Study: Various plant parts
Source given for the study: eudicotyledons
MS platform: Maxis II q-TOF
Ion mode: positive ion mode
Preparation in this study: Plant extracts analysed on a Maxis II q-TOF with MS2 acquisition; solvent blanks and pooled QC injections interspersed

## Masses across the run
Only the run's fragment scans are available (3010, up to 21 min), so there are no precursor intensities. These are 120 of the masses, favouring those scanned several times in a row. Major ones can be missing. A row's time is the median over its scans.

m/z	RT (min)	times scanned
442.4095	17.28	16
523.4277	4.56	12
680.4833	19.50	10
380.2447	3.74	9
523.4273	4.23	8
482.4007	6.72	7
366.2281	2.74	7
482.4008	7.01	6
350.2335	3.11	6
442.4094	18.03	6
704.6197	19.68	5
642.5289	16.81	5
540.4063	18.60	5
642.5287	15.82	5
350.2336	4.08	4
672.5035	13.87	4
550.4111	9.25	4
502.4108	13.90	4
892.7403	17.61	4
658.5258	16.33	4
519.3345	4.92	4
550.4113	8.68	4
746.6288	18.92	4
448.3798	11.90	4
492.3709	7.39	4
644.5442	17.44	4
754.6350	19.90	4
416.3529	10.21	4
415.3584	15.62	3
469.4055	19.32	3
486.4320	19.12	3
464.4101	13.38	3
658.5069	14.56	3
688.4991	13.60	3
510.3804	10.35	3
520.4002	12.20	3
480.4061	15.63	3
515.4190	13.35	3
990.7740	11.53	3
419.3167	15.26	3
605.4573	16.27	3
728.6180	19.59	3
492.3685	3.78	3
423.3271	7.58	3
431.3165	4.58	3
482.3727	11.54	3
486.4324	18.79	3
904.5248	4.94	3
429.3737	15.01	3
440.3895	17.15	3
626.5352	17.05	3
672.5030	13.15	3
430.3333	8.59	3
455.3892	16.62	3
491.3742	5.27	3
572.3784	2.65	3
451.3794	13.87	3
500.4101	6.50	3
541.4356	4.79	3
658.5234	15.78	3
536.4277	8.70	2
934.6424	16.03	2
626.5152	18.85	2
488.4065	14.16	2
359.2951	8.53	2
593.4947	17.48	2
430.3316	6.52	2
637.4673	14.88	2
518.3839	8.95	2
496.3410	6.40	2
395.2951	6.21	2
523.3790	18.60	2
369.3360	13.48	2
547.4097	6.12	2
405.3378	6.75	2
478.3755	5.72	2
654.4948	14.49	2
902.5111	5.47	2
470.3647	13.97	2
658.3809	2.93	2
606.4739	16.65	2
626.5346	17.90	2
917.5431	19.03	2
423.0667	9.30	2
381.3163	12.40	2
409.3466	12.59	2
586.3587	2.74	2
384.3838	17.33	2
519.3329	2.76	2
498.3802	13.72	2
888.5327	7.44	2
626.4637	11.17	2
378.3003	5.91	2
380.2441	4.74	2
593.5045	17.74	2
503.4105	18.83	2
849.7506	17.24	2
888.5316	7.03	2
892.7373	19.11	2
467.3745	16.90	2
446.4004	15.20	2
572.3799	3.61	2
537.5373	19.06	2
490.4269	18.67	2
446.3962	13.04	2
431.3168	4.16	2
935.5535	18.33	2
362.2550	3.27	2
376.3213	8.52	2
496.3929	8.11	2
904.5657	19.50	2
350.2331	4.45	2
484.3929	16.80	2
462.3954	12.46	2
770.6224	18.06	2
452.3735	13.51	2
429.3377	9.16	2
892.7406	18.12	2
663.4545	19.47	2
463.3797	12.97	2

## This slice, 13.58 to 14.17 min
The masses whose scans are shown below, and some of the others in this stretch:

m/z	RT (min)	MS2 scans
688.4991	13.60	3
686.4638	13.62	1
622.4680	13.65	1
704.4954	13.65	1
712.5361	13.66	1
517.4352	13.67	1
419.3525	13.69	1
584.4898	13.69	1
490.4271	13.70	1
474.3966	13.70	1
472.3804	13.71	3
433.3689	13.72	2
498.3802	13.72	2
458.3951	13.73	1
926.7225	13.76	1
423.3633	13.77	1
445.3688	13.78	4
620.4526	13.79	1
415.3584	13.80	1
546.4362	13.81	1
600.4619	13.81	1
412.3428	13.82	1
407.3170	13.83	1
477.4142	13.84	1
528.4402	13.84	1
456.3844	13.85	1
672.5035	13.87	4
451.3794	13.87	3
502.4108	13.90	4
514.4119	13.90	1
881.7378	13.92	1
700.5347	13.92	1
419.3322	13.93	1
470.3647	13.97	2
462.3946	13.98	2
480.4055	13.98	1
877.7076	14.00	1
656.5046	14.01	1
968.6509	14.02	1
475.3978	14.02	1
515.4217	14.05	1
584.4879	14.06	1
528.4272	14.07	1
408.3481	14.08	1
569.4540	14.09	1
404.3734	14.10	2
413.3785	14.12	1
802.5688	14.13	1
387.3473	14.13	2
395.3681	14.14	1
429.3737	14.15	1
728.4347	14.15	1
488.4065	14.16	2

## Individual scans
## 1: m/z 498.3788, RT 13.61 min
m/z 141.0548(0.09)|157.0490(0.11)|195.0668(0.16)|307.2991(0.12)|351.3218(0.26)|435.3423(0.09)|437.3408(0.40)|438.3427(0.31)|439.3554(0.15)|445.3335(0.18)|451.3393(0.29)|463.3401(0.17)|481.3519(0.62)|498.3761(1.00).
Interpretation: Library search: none. Formula: undetermined. Precursor loses NH3 to 481.3519, H2O + NH3 to 463.3401. Small ions: 141.0548 C7H9O3+.

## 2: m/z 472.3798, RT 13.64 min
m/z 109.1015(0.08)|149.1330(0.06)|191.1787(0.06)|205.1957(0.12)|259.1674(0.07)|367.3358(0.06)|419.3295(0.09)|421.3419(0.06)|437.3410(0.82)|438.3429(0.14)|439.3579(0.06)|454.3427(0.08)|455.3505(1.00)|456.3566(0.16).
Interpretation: The ion is C30H50NO3+.
Annotated peaks:
m/z 455.3505 C30H47O3+ (loss of NH3)
m/z 437.3410 C30H45O2+ (loss of H2O + NH3)
m/z 419.3295 C30H43O+ (loss of 2 H2O + NH3)
m/z 367.3358 C27H43+ (loss of C3H7NO3)
m/z 205.1957 C15H25+
m/z 191.1787 C14H23+
m/z 109.1015 C8H13+

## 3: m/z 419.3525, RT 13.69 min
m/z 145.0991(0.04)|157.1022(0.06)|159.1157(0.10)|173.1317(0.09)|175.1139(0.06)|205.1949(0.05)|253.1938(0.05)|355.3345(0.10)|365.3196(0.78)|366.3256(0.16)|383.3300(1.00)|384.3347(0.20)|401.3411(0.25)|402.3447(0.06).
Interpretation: Ion C27H47O3+, likely [M+H]+ of C27H46O3; structure open. Class: Steroids and steroid derivatives.
Annotated peaks:
m/z 401.3411 C27H45O2+ (loss of H2O)
m/z 383.3300 C27H43O+ (loss of 2 H2O)
m/z 365.3196 C27H41+ (loss of 3 H2O)
m/z 355.3345 C26H43+ (loss of CH2O2 + H2O)
m/z 205.1949 C15H25+
m/z 173.1317 C13H17+

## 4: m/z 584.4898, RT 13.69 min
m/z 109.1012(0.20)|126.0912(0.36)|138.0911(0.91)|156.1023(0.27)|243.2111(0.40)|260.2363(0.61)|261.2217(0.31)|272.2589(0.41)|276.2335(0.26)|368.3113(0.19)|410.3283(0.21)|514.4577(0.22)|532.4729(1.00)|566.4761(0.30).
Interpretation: Ion C34H66NO6+, likely [M+H]+ of C34H65NO6; structure open.
Annotated peaks:
m/z 566.4761 C34H64NO5+ (loss of H2O)
m/z 410.3283 C24H44NO4+ (loss of C10H22O2)
m/z 276.2335 C18H30NO+
m/z 272.2589 C16H34NO2+
m/z 261.2217 C18H29O+
m/z 260.2363 C18H30N+
m/z 243.2111 C18H27+
m/z 156.1023 C8H14NO2+
m/z 138.0911 C8H12NO+
m/z 126.0912 C7H12NO+
m/z 109.1012 C8H13+

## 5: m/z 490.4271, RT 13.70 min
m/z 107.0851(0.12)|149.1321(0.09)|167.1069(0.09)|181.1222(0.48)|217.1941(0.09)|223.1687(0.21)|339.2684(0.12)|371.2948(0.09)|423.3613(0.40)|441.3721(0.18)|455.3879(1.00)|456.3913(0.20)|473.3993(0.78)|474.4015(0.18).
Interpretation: Ion C31H56NO3+, likely [M+NH4]+ of C31H52O3; structure open.
Annotated peaks:
m/z 473.3993 C31H53O3+ (loss of NH3)
m/z 455.3879 C31H51O2+ (loss of H2O + NH3)
m/z 441.3721 C30H49O2+
m/z 423.3613 C30H47O+
m/z 223.1687 C14H23O2+
m/z 217.1941 C16H25+
m/z 181.1222 C11H17O2+
m/z 167.1069 C10H15O2+
m/z 107.0851 C8H11+

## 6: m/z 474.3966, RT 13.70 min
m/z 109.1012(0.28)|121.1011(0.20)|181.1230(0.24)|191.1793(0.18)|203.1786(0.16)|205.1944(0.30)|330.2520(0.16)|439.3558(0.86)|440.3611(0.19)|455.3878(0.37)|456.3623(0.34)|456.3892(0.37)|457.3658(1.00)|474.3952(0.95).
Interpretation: Ion C30H52NO3+, likely [M+NH4]+ of C30H48O3; structure open.
Annotated peaks:
m/z 474.3952 C30H52NO3+ precursor
m/z 457.3658 C30H49O3+ (loss of NH3)
m/z 439.3558 C30H47O2+ (loss of H2O + NH3)
m/z 205.1944 C15H25+
m/z 203.1786 C15H23+
m/z 191.1793 C14H23+
m/z 181.1230 C11H17O2+
m/z 109.1012 C8H13+

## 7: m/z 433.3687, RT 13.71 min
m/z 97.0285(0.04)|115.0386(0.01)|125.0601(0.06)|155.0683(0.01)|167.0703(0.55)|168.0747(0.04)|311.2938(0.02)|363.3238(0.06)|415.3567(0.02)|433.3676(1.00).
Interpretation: Ion formula probably C28H49O3+.
Annotated peaks:
m/z 433.3676 C28H49O3+ precursor
m/z 363.3238 C24H43O2+ (loss of C4H6O)
m/z 167.0703 C9H11O3+
m/z 125.0601 C7H9O2+
m/z 97.0285 C5H5O2+

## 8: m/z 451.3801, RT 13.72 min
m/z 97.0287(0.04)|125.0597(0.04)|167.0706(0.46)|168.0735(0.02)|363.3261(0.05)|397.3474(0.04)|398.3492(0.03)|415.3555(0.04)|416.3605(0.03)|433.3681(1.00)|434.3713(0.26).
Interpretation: Ion C28H51O4+, likely [M+H]+ of C28H50O4; structure open.
Annotated peaks:
m/z 433.3681 C28H49O3+ (loss of H2O)
m/z 363.3261 C24H43O2+ (loss of C4H8O2)
m/z 167.0706 C9H11O3+
m/z 125.0597 C7H9O2+

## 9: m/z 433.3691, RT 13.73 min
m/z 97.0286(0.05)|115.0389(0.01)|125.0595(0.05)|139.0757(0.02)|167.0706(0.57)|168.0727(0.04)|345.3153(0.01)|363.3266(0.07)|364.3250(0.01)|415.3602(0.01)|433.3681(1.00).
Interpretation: Ion formula probably C28H49O3+.
Annotated peaks:
m/z 433.3681 C28H49O3+ precursor
m/z 363.3266 C24H43O2+ (loss of C4H6O)
m/z 167.0706 C9H11O3+
m/z 125.0595 C7H9O2+
m/z 97.0286 C5H5O2+

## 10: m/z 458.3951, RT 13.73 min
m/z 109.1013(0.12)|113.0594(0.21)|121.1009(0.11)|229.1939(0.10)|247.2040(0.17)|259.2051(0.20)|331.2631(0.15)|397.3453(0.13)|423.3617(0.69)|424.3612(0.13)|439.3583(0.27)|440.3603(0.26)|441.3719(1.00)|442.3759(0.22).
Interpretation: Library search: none. Formula: undetermined. Small ions: 109.1013 C8H13+.

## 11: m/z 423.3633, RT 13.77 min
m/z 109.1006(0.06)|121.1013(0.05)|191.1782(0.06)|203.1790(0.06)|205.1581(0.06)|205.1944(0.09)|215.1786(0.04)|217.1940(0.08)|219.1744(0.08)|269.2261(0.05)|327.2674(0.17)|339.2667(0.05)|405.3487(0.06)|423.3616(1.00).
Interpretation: Ion formula probably C30H47O+.
Annotated peaks:
m/z 423.3616 C30H47O+ precursor
m/z 339.2667 C24H35O+ (loss of C6H12)
m/z 327.2674 C23H35O+ (loss of C7H12)
m/z 269.2261 C20H29+ (loss of C10H18O)
m/z 219.1744 C15H23O+
m/z 217.1940 C16H25+
m/z 215.1786 C16H23+
m/z 205.1944 C15H25+
m/z 205.1581 C14H21O+
m/z 203.1790 C15H23+
m/z 109.1006 C8H13+

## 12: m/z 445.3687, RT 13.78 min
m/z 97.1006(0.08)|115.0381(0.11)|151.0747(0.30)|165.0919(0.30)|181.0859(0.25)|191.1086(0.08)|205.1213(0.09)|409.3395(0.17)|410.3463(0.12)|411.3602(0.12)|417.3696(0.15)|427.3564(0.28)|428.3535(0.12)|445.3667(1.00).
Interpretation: The ion is C29H49O3+.
Annotated peaks:
m/z 445.3667 C29H49O3+ precursor
m/z 427.3564 C29H47O2+ (loss of H2O)
m/z 205.1213 C13H17O2+
m/z 181.0859 C10H13O3+
m/z 165.0919 C10H13O2+
m/z 151.0747 C9H11O2+
m/z 115.0381 C5H7O3+
m/z 97.1006 C7H13+

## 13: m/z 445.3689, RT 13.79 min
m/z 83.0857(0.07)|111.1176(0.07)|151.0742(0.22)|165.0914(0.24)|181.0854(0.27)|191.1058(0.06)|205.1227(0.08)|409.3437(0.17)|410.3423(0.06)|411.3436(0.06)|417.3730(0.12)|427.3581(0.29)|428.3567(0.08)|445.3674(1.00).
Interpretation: The ion is C29H49O3+.
Annotated peaks:
m/z 445.3674 C29H49O3+ precursor
m/z 427.3581 C29H47O2+ (loss of H2O)
m/z 417.3730 C28H49O2+ (loss of CO)
m/z 205.1227 C13H17O2+
m/z 191.1058 C12H15O2+
m/z 181.0854 C10H13O3+
m/z 165.0914 C10H13O2+
m/z 111.1176 C8H15+
m/z 83.0857 C6H11+

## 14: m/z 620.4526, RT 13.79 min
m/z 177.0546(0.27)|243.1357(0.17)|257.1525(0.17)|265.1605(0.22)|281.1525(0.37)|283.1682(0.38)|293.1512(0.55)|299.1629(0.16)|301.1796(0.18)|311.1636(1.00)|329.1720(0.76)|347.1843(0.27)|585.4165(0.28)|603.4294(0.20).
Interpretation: Ion C36H62NO7+, likely [M+NH4]+ of C36H58O7; structure open.
Candidates for C36H58O7 [M+NH4]+, with the chance of each:
C=C1C(=O)C23C(OC(=O)CCCCCCCCCCCCCCC)C1CCC2C12COC3(O)C(O)C1C(C)(C)CCC2O (0.38)
something else (0.62)
Annotated peaks:
m/z 585.4165 C36H57O6+ (loss of H2O + NH3)
m/z 347.1843 C20H27O5+
m/z 311.1636 C20H23O3+
m/z 301.1796 C19H25O3+
m/z 299.1629 C19H23O3+
m/z 283.1682 C19H23O2+
m/z 281.1525 C19H21O2+
m/z 257.1525 C17H21O2+
m/z 177.0546 C10H9O3+

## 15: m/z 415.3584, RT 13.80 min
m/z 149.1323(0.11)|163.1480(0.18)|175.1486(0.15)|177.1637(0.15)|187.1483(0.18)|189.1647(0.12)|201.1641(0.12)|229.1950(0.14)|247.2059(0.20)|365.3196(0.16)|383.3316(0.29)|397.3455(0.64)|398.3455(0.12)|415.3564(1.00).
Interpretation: The ion is C28H47O2+.
Annotated peaks:
m/z 415.3564 C28H47O2+ precursor
m/z 397.3455 C28H45O+ (loss of H2O)
m/z 383.3316 C27H43O+ (loss of CH4O)
m/z 365.3196 C27H41+
m/z 247.2059 C17H27O+ (loss of C11H20O)
m/z 229.1950 C17H25+ (loss of C11H22O2)
m/z 201.1641 C15H21+
m/z 189.1647 C14H21+
m/z 187.1483 C14H19+
m/z 177.1637 C13H21+

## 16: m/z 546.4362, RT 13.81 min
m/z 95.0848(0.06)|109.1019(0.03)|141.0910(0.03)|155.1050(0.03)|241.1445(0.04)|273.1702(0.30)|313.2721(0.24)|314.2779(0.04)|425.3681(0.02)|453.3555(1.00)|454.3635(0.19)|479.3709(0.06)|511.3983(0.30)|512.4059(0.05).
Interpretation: Ion formula probably C30H60NO7+.
Annotated peaks:
m/z 511.3983 C30H55O6+ (loss of H2O + NH3)
m/z 479.3709 C29H51O5+
m/z 453.3555 C27H49O5+
m/z 313.2721 C19H37O3+
m/z 273.1702 C14H25O5+
m/z 241.1445 C13H21O4+
m/z 95.0848 C7H11+

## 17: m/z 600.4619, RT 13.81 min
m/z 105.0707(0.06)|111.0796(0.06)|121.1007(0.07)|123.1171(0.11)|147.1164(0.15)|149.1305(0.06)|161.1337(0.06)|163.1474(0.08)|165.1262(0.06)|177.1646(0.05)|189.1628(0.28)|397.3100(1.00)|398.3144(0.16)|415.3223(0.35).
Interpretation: Ion formula probably C37H62NO5+.
Annotated peaks:
m/z 415.3223 C27H43O3+ (loss of C10H19NO2)
m/z 397.3100 C27H41O2+
m/z 189.1628 C14H21+
m/z 177.1646 C13H21+
m/z 111.0796 C7H11O+
m/z 105.0707 C8H9+

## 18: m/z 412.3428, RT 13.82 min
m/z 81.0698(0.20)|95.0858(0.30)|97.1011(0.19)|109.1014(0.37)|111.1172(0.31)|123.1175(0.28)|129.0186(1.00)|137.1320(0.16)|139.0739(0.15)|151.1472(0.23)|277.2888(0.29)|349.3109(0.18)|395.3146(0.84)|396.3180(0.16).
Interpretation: Ion C24H46NO4+, likely [M+NH4]+ of C24H42O4; structure open.
Annotated peaks:
m/z 395.3146 C24H43O4+ (loss of NH3)
m/z 349.3109 C23H41O2+ (loss of CH5NO2)
m/z 277.2888 C20H37+ (loss of C4H9NO4)
m/z 151.1472 C11H19+
m/z 137.1320 C10H17+
m/z 129.0186 C5H5O4+
m/z 111.1172 C8H15+
m/z 109.1014 C8H13+
m/z 97.1011 C7H13+
m/z 95.0858 C7H11+
m/z 81.0698 C6H9+

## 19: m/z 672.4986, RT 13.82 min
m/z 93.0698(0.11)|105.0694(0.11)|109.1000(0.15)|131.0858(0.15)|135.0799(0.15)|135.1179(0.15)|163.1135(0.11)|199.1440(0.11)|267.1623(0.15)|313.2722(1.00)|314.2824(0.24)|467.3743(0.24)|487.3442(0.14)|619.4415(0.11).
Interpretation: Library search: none. Formula: undetermined. Small ions: 131.0858 C10H11+, 105.0694 C8H9+, 93.0698 C7H9+.

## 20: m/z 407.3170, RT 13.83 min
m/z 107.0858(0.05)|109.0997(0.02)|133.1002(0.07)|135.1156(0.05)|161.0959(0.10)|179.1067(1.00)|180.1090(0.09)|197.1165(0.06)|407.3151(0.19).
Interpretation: Ion C25H43O4+, likely [M+H]+ of C25H42O4; structure open.
Candidates for C25H42O4 [M+H]+, with the chance of each:
CCCCCCCCCCCCCC(=O)OC1CC(C)(C)C2=CC(=O)OC2(C)C1 (in silico) (0.21)
something else (0.79)
Annotated peaks:
m/z 407.3151 C25H43O4+ precursor
m/z 197.1165 C11H17O3+
m/z 179.1067 C11H15O2+
m/z 161.0959 C11H13O+
m/z 107.0858 C8H11+

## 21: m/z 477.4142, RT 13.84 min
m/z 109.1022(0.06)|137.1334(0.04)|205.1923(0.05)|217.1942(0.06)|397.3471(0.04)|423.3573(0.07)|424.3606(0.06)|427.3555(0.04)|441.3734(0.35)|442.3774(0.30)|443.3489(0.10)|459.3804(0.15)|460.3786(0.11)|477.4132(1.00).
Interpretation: The ion is C30H54NO3+. What was isolated is the M+1 isotope of that ion.

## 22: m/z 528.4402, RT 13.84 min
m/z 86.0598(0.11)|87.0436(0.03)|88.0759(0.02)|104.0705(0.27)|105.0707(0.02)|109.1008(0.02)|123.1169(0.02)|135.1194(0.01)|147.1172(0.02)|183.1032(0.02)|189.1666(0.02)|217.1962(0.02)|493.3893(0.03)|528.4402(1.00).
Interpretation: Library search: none. Ranked ion formulas (unconfirmed): C34H58NO3+, score 0.52. The first would be C34H57NO3 as [M+H]+. If C34H58NO3+: assigned ions: 217.1962 C16H25+, 109.1008 C8H13+, 105.0707 C8H9+, 104.0705 C4H10NO2+, 88.0759 C4H10NO+, 87.0436 C4H7O2+, 86.0598 C4H8NO+.

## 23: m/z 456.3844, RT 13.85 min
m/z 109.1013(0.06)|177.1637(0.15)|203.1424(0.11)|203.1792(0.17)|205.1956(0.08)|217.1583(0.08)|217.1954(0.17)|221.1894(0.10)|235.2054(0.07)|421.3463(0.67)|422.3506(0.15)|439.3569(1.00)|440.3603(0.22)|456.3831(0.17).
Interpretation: The ion is C30H50NO2+.
Annotated peaks:
m/z 456.3831 C30H50NO2+ precursor
m/z 439.3569 C30H47O2+ (loss of NH3)
m/z 421.3463 C30H45O+ (loss of H2O + NH3)
m/z 235.2054 C16H27O+
m/z 221.1894 C15H25O+
m/z 217.1954 C16H25+
m/z 217.1583 C15H21O+
m/z 205.1956 C15H25+
m/z 203.1792 C15H23+
m/z 203.1424 C14H19O+
m/z 177.1637 C13H21+
m/z 109.1013 C8H13+

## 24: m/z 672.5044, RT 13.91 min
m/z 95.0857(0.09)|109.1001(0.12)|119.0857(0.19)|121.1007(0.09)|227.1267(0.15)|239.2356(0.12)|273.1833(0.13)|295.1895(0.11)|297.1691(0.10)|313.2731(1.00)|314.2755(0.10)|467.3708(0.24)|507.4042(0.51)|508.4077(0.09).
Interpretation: Ion C37H70NO9+, likely [M+NH4]+ of C37H66O9; structure open.
Annotated peaks:
m/z 507.4042 C31H55O5+ (loss of C6H15NO4)
m/z 467.3708 C28H51O5+
m/z 313.2731 C19H37O3+
m/z 297.1691 C16H25O5+
m/z 295.1895 C17H27O4+
m/z 239.2356 C16H31O+
m/z 227.1267 C12H19O4+
m/z 119.0857 C9H11+
m/z 95.0857 C7H11+

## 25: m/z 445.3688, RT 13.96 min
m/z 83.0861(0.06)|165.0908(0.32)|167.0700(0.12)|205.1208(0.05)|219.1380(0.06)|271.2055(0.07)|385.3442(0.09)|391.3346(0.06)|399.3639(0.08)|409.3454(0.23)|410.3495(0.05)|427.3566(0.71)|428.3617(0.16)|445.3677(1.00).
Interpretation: The ion is C29H49O3+.
Annotated peaks:
m/z 445.3677 C29H49O3+ precursor
m/z 427.3566 C29H47O2+ (loss of H2O)
m/z 409.3454 C29H45O+ (loss of 2 H2O)
m/z 399.3639 C28H47O+ (loss of CH2O2)
m/z 391.3346 C29H43+ (loss of 3 H2O)
m/z 271.2055 C19H27O+ (loss of C10H22O2)
m/z 219.1380 C14H19O2+
m/z 167.0700 C9H11O3+
m/z 165.0908 C10H13O2+
m/z 83.0861 C6H11+

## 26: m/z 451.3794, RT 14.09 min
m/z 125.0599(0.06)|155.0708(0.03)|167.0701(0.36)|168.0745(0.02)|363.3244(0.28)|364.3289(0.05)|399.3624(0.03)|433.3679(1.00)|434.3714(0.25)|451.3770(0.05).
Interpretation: Ion C28H51O4+, likely [M+H]+ of C28H50O4; structure open.
Annotated peaks:
m/z 451.3770 C28H51O4+ precursor
m/z 433.3679 C28H49O3+ (loss of H2O)
m/z 363.3244 C24H43O2+ (loss of C4H8O2)
m/z 167.0701 C9H11O3+
m/z 125.0599 C7H9O2+

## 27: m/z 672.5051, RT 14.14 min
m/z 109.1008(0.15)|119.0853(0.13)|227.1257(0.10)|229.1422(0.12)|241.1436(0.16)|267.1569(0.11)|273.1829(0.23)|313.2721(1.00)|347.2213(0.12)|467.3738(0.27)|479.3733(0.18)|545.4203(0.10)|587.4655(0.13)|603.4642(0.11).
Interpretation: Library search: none. Formula: undetermined. Small ions: 119.0853 C9H11+, 109.1008 C8H13+.

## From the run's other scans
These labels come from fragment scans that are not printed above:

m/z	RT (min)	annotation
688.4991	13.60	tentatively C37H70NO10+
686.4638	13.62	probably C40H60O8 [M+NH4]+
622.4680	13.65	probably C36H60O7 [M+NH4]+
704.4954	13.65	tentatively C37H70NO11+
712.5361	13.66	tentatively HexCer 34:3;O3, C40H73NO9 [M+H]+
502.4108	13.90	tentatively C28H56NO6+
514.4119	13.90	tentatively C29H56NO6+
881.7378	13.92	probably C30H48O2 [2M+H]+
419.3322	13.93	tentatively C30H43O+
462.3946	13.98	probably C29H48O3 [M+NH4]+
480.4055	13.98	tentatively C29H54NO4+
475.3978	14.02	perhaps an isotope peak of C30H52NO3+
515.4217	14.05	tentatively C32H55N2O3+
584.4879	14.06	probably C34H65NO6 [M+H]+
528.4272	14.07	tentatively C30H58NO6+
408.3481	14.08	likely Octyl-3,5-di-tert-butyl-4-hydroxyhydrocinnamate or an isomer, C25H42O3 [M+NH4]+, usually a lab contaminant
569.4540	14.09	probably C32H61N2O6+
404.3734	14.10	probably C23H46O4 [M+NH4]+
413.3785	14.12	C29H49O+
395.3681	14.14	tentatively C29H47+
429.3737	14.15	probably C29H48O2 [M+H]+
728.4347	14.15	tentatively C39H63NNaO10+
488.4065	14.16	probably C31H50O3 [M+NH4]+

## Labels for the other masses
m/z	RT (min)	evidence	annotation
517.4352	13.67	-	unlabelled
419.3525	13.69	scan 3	probably C27H46O3 [M+H]+
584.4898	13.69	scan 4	probably C34H65NO6 [M+H]+
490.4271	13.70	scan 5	probably C31H52O3 [M+NH4]+
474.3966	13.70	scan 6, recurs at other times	probably C30H48O3 [M+NH4]+ (perhaps background, or a peak's tail)
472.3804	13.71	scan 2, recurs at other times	C30H50NO3+ (perhaps background, or a peak's tail)
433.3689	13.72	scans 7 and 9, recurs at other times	tentatively C28H49O3+ (perhaps background, or a peak's tail)
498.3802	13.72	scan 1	unlabelled
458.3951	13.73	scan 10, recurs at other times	unlabelled (perhaps background, or a peak's tail)
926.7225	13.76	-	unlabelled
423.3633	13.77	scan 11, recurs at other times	tentatively C30H47O+ (perhaps background, or a peak's tail)
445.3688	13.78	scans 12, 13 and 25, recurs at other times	C29H49O3+ (perhaps background, or a peak's tail)
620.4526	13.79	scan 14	probably C36H58O7 [M+NH4]+
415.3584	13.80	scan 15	C28H47O2+
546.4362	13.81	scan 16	tentatively C30H60NO7+
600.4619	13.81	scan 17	tentatively C37H62NO5+
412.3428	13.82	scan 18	probably C24H42O4 [M+NH4]+
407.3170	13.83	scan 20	probably C25H42O4 [M+H]+
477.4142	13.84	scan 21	perhaps an isotope peak of C30H54NO3+
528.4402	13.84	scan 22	unlabelled
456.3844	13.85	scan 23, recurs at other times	C30H50NO2+ (perhaps background, or a peak's tail)
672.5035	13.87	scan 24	probably C37H66O9 [M+NH4]+
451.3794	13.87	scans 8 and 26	probably C28H50O4 [M+H]+
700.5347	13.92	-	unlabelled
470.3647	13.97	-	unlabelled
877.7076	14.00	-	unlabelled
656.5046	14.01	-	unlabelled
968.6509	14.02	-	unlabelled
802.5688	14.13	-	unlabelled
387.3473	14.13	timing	probably [M+H]+ of the molecule that gives 404.3734 (C23H46O4)

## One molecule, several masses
- At 14.10 min, 2 masses probably come from one molecule, C23H46O4: 404.3734 [M+NH4]+ and 387.3473 [M+H]+.